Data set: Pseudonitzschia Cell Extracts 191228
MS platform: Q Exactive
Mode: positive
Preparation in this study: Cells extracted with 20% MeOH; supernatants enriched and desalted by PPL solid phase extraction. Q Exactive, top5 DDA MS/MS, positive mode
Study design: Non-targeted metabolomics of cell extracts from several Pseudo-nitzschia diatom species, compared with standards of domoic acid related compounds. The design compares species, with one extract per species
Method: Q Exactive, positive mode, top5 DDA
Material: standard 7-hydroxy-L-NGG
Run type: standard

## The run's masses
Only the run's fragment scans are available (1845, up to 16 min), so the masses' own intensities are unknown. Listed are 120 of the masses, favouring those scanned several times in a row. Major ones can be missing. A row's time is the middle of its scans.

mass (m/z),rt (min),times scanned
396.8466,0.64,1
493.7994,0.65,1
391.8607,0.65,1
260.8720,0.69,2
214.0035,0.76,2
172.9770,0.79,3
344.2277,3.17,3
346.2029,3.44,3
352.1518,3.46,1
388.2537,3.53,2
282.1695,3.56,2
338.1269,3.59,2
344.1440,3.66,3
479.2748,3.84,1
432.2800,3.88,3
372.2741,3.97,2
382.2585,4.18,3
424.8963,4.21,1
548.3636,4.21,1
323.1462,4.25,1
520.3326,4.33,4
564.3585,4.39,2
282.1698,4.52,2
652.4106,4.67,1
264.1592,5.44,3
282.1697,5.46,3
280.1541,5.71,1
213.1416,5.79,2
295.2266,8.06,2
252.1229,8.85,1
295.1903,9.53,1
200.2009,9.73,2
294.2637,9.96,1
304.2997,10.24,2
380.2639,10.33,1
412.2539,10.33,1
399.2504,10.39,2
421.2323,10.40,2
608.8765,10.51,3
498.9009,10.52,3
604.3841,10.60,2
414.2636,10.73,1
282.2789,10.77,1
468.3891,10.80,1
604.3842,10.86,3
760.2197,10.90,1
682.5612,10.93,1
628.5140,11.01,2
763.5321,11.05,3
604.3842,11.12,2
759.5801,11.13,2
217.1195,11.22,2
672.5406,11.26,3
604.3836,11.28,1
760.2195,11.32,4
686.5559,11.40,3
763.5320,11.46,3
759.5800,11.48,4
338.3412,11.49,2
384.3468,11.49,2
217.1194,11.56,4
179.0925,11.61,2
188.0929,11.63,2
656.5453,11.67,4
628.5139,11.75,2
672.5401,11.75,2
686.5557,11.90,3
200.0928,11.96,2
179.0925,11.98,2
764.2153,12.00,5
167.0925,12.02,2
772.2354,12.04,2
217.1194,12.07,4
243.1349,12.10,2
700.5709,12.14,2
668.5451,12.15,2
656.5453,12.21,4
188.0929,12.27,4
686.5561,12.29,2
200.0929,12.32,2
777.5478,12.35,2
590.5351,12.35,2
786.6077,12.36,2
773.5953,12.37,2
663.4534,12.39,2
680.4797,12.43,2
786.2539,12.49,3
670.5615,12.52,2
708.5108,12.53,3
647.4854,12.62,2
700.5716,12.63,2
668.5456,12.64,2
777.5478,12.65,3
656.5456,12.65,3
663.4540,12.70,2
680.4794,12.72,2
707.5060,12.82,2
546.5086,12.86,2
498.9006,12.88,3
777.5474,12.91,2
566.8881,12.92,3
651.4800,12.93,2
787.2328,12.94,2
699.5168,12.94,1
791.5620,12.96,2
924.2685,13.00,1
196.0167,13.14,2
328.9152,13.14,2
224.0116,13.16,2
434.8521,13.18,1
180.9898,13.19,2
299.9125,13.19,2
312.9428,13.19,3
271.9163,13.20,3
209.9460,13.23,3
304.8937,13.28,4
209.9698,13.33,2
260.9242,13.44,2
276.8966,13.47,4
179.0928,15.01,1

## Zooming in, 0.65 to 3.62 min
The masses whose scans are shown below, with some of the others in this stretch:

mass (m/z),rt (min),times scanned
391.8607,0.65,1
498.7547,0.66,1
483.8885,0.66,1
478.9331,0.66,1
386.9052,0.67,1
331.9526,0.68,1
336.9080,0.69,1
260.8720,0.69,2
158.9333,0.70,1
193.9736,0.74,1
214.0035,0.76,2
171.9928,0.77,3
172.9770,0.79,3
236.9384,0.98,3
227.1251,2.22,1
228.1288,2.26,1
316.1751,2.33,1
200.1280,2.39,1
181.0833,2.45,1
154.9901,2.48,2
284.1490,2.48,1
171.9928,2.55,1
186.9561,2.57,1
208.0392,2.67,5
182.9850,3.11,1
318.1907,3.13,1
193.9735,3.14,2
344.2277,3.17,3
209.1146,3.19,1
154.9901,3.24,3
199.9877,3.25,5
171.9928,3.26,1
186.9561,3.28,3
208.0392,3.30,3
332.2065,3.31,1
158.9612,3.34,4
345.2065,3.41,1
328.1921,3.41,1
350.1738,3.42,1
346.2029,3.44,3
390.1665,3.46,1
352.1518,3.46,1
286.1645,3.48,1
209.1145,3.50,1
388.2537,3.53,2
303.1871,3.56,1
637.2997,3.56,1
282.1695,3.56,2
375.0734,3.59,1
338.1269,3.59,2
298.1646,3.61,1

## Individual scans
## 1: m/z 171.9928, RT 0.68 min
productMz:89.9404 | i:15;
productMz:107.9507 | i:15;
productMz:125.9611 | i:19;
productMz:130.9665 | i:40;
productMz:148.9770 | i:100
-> Likely inorganic or metal-containing ion. Confidence 0.80.

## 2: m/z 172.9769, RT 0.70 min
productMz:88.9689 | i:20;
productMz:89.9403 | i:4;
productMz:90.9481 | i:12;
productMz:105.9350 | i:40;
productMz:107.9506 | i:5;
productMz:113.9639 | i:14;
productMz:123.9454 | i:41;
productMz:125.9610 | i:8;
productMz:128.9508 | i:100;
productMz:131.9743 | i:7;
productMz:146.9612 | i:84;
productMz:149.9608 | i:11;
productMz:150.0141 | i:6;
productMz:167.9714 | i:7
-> Likely inorganic or metal-containing ion. Confidence 0.80.

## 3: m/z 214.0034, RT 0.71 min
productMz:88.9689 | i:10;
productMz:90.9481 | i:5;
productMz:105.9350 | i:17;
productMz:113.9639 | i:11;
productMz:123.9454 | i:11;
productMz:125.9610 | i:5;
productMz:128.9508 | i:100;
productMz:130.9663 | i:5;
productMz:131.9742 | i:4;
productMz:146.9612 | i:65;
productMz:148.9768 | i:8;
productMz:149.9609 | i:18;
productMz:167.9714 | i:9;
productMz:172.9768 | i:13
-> Likely inorganic or metal-containing ion. Confidence 0.80.

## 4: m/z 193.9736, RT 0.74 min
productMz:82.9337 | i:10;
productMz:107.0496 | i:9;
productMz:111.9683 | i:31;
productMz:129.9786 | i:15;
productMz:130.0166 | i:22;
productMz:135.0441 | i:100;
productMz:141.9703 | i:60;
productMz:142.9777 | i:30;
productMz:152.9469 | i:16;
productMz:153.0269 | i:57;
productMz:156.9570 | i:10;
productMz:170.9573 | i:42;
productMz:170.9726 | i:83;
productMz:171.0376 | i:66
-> Likely inorganic or metal-containing ion. Confidence 0.80.

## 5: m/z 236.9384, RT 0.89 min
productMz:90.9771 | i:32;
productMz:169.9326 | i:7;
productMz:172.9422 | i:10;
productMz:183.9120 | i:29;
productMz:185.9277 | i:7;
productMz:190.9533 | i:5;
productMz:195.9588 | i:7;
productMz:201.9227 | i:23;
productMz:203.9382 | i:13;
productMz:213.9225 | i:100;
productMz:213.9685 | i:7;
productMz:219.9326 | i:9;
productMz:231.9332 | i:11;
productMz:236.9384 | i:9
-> Likely inorganic or metal-containing ion. Confidence 0.80.

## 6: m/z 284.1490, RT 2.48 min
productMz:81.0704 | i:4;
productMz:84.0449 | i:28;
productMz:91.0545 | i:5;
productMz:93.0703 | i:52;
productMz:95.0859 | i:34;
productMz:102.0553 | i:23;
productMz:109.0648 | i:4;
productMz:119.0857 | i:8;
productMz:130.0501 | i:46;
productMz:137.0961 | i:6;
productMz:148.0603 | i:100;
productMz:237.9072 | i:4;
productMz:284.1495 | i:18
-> Likely formula C14H21NO5 ([M+H]+, ion C14H22NO5+). Confidence 0.86.
Peaks:
- 284.1495: C14H22NO5+ (precursor)
- 148.0603: C5H10NO4+
- 137.0961: C9H13O+
- 130.0501: C5H8NO3+
- 119.0857: C9H11+
- 109.0648: C7H9O+
- 102.0553: C4H8NO2+
- 95.0859: C7H11+
- 93.0703: C7H9+
- 91.0545: C7H7+
- 84.0449: C4H6NO+
- 81.0704: C6H9+

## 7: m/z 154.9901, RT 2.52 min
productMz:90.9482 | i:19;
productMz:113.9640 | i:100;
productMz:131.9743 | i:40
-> Likely inorganic or metal-containing ion. Confidence 0.80.

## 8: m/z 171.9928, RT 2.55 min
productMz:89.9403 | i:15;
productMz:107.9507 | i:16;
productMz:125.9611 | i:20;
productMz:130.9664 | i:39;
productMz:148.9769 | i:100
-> Likely inorganic or metal-containing ion. Confidence 0.80.

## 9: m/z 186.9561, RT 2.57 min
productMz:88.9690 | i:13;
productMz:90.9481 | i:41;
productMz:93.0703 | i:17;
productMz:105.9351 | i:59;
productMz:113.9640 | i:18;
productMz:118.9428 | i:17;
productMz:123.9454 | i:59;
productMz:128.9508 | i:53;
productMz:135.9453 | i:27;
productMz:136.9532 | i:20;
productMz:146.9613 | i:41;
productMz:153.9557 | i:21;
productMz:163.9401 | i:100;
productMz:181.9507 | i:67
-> Likely inorganic or metal-containing ion. Confidence 0.80.

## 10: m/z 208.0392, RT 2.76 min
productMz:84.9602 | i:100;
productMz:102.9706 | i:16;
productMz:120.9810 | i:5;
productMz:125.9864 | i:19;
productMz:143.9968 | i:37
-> Reads as calcium adduct ion (CaC7H10N3O2+). Confidence 0.80.

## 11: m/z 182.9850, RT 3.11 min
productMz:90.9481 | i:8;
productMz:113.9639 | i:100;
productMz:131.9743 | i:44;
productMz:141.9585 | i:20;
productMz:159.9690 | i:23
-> Likely inorganic or metal-containing ion. Confidence 0.80.

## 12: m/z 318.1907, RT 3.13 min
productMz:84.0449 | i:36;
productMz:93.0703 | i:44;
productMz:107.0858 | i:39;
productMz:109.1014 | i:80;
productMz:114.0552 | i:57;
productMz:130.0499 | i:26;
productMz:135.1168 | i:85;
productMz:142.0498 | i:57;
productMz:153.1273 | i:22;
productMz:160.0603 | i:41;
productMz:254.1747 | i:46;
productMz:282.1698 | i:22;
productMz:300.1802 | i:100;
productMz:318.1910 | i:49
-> Likely formula C15H27NO6 ([M+H]+, ion C15H28NO6+). Confidence 0.96.
Peaks:
- 318.1910: C15H28NO6+ (precursor)
- 282.1698: C15H24NO4+ (loss of 2 H2O)
- 254.1747: C14H24NO3+ (loss of CH2O2 + H2O)
- 160.0603: C6H10NO4+
- 153.1273: C10H17O+
- 142.0498: C6H8NO3+
- 135.1168: C10H15+
- 130.0499: C5H8NO3+
- 114.0552: C5H8NO2+
- 109.1014: C8H13+
- 107.0858: C8H11+
- 93.0703: C7H9+
- 84.0449: C4H6NO+

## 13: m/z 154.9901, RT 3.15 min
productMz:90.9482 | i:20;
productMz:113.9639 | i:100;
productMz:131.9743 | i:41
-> Likely inorganic or metal-containing ion. Confidence 0.80.

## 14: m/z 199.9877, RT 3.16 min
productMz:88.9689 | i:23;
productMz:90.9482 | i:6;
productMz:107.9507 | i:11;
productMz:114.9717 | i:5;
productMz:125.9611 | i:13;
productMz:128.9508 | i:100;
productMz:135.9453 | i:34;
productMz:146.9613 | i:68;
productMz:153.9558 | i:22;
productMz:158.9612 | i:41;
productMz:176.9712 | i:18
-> Likely inorganic or metal-containing ion. Confidence 0.80.

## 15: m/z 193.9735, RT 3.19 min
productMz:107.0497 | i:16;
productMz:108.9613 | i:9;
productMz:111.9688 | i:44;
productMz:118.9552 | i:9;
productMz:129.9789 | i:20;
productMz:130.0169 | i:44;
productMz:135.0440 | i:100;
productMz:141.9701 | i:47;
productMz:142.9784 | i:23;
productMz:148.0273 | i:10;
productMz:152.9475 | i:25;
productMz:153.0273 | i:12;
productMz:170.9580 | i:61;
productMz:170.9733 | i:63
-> Likely inorganic or metal-containing ion. Confidence 0.80.

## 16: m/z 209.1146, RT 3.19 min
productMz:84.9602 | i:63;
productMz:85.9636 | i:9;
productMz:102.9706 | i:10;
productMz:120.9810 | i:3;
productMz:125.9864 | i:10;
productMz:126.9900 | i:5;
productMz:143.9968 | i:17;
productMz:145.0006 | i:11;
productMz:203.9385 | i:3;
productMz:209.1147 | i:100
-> Ion formula probably C10H18NaO3+. This spectrum alone may not be enough to confirm it. Some main peaks are unassigned, so the spectrum may be mixed.

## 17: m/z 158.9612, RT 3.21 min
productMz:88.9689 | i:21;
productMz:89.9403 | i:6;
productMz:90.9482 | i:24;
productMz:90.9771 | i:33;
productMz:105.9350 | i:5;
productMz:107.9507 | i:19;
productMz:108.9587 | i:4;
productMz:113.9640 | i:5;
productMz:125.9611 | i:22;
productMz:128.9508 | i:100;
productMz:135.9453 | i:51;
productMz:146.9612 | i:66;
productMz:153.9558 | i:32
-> Likely inorganic or metal-containing ion. Confidence 0.80.

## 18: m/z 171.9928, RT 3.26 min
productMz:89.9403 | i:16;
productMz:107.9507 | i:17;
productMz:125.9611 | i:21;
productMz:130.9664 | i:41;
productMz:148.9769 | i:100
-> Likely inorganic or metal-containing ion. Confidence 0.80.

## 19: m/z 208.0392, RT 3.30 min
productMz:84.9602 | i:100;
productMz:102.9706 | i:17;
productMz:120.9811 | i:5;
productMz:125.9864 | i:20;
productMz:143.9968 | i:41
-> Reads as calcium adduct ion (CaC7H10N3O2+). Confidence 0.80.

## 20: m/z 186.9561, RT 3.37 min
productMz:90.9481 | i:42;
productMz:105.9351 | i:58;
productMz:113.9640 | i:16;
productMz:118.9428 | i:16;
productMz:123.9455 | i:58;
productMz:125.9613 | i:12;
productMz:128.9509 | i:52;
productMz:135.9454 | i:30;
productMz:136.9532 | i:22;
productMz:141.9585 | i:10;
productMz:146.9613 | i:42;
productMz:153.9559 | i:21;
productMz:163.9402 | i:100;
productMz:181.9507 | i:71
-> Likely inorganic or metal-containing ion. Confidence 0.80.

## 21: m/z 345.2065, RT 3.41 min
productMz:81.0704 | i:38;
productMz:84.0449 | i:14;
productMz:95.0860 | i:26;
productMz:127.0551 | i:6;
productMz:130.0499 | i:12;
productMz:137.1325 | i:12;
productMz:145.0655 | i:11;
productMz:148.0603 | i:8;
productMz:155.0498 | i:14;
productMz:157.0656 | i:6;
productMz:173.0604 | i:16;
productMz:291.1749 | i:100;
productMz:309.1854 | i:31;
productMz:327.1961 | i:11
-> Ion formula probably C21H29O4+. Confidence 0.84.
Possible structures for C21H28O4 [M+H]+ (probability):
- 0.34 Formebolone, CC12C=C(C=O)C(=O)C=C1CCC1C2C(O)CC2(C)C1CCC2(C)O
- 0.66 something else
Peaks:
- 327.1961: C21H27O3+ (loss of H2O)
- 309.1854: C21H25O2+ (loss of 2 H2O)
- 291.1749: C21H23O+ (loss of 3 H2O)
- 173.0604: C11H9O2+
- 157.0656: C11H9O+
- 155.0498: C11H7O+
- 145.0655: C10H9O+
- 137.1325: C10H17+
- 127.0551: C10H7+
- 95.0860: C7H11+
- 81.0704: C6H9+

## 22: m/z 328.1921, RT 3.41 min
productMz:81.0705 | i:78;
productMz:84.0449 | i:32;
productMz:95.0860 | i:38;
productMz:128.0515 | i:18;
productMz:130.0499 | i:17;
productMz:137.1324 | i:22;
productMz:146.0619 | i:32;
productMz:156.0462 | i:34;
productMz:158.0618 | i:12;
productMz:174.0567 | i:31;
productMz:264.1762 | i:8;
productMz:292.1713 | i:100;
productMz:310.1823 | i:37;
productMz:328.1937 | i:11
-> Losses from the precursor: H2O to 310.1823, 2 H2O to 292.1713.

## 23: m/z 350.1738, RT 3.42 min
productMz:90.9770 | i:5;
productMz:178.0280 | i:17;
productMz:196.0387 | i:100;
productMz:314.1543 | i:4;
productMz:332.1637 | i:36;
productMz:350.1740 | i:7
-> Losses from the precursor: H2O to 332.1637.

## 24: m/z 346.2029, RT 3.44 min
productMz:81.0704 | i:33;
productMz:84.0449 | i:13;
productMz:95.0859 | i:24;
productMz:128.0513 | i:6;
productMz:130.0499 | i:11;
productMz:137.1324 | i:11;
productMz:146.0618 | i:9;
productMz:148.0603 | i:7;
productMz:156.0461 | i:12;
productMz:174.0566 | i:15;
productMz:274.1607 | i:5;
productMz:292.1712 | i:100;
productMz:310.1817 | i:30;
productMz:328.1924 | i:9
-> Ion formula probably C20H28NO4+. Confidence 0.73.
Peaks:
- 328.1924: C20H26NO3+ (loss of H2O)
- 310.1817: C20H24NO2+ (loss of 2 H2O)
- 292.1712: C20H22NO+ (loss of 3 H2O)
- 274.1607: C20H20N+
- 148.0603: C5H10NO4+
- 137.1324: C10H17+
- 130.0499: C5H8NO3+
- 95.0859: C7H11+
- 84.0449: C4H6NO+
- 81.0704: C6H9+

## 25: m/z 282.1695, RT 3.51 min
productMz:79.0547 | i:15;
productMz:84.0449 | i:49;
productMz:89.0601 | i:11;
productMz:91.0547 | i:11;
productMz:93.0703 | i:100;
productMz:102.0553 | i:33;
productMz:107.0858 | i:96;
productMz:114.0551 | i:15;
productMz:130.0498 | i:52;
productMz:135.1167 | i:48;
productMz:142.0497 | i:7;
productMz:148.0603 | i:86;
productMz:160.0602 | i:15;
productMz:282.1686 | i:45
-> Likely formula C15H23NO4 ([M+H]+, ion C15H24NO4+). Confidence 0.79.
Possible structures for C15H23NO4 [M+H]+ (probability):
- 0.19 CC1=C(CNC(CCC(=O)O)C(=O)O)C(C)(C)CC=C1
- 0.81 something else
Peaks:
- 282.1686: C15H24NO4+ (precursor)
- 160.0602: C6H10NO4+
- 148.0603: C5H10NO4+
- 142.0497: C6H8NO3+
- 135.1167: C10H15+
- 130.0498: C5H8NO3+
- 114.0551: C5H8NO2+
- 107.0858: C8H11+
- 102.0553: C4H8NO2+
- 93.0703: C7H9+
- 91.0547: C7H7+
- 84.0449: C4H6NO+
- 79.0547: C6H7+

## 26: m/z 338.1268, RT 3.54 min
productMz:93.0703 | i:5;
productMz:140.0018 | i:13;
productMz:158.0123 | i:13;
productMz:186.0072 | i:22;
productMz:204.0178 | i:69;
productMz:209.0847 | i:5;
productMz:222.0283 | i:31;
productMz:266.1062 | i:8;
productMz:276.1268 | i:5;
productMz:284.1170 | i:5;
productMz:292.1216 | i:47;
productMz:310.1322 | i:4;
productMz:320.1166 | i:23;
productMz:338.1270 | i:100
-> Likely metal adduct ion. Confidence 0.57.

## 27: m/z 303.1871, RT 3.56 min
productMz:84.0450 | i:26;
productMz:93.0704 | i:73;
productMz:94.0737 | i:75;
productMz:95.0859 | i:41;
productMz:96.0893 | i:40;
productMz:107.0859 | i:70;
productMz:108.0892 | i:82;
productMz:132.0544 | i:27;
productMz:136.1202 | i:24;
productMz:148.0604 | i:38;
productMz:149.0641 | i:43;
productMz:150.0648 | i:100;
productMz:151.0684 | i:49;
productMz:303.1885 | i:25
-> Unknown.

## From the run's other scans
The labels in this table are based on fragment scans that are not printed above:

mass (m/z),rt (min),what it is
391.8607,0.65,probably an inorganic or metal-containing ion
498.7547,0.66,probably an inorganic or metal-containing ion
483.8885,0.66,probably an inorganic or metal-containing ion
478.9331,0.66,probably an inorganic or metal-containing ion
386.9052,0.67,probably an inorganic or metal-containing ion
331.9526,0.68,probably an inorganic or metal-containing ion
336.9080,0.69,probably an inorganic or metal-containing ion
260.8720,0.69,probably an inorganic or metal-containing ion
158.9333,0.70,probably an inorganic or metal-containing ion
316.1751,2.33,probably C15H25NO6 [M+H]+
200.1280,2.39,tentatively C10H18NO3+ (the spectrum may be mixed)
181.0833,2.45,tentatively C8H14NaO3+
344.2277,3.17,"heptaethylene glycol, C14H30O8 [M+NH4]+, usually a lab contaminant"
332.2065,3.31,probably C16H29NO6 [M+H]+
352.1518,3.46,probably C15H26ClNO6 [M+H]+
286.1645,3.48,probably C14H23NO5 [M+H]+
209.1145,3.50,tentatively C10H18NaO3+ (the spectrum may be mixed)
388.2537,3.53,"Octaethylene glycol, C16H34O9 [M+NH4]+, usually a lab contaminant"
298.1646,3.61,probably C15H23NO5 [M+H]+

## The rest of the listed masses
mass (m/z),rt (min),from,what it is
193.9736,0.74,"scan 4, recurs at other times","probably an inorganic or metal-containing ion (perhaps background, or a peak's tail)"
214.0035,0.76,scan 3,probably an inorganic or metal-containing ion
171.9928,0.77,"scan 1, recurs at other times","probably an inorganic or metal-containing ion (perhaps background, or a peak's tail)"
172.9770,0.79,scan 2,probably an inorganic or metal-containing ion
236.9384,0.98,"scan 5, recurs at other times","probably an inorganic or metal-containing ion (perhaps background, or a peak's tail)"
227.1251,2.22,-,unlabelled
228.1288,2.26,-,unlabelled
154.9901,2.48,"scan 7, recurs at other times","probably an inorganic or metal-containing ion (perhaps background, or a peak's tail)"
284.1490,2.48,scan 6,probably C14H21NO5 [M+H]+
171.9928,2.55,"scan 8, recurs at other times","probably an inorganic or metal-containing ion (perhaps background, or a peak's tail)"
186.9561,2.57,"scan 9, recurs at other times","probably an inorganic or metal-containing ion (perhaps background, or a peak's tail)"
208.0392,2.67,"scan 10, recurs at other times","probably a calcium adduct ion (perhaps background, or a peak's tail)"
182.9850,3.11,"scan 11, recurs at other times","probably an inorganic or metal-containing ion (perhaps background, or a peak's tail)"
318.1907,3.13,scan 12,probably C15H27NO6 [M+H]+
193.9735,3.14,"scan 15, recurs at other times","probably an inorganic or metal-containing ion (perhaps background, or a peak's tail)"
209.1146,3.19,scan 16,tentatively C10H18NaO3+ (the spectrum may be mixed)
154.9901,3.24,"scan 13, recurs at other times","probably an inorganic or metal-containing ion (perhaps background, or a peak's tail)"
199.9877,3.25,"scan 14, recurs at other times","probably an inorganic or metal-containing ion (perhaps background, or a peak's tail)"
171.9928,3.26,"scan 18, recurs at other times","probably an inorganic or metal-containing ion (perhaps background, or a peak's tail)"
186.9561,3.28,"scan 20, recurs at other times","probably an inorganic or metal-containing ion (perhaps background, or a peak's tail)"
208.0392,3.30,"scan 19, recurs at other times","probably a calcium adduct ion (perhaps background, or a peak's tail)"
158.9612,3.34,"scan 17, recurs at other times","probably an inorganic or metal-containing ion (perhaps background, or a peak's tail)"
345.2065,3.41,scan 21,tentatively C21H29O4+
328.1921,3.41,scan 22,unlabelled
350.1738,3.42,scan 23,unlabelled
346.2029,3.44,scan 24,tentatively C20H28NO4+
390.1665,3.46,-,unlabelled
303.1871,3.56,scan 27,unlabelled
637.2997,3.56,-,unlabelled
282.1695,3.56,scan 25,probably C15H23NO4 [M+H]+
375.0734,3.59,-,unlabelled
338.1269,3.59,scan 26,probably a metal adduct ion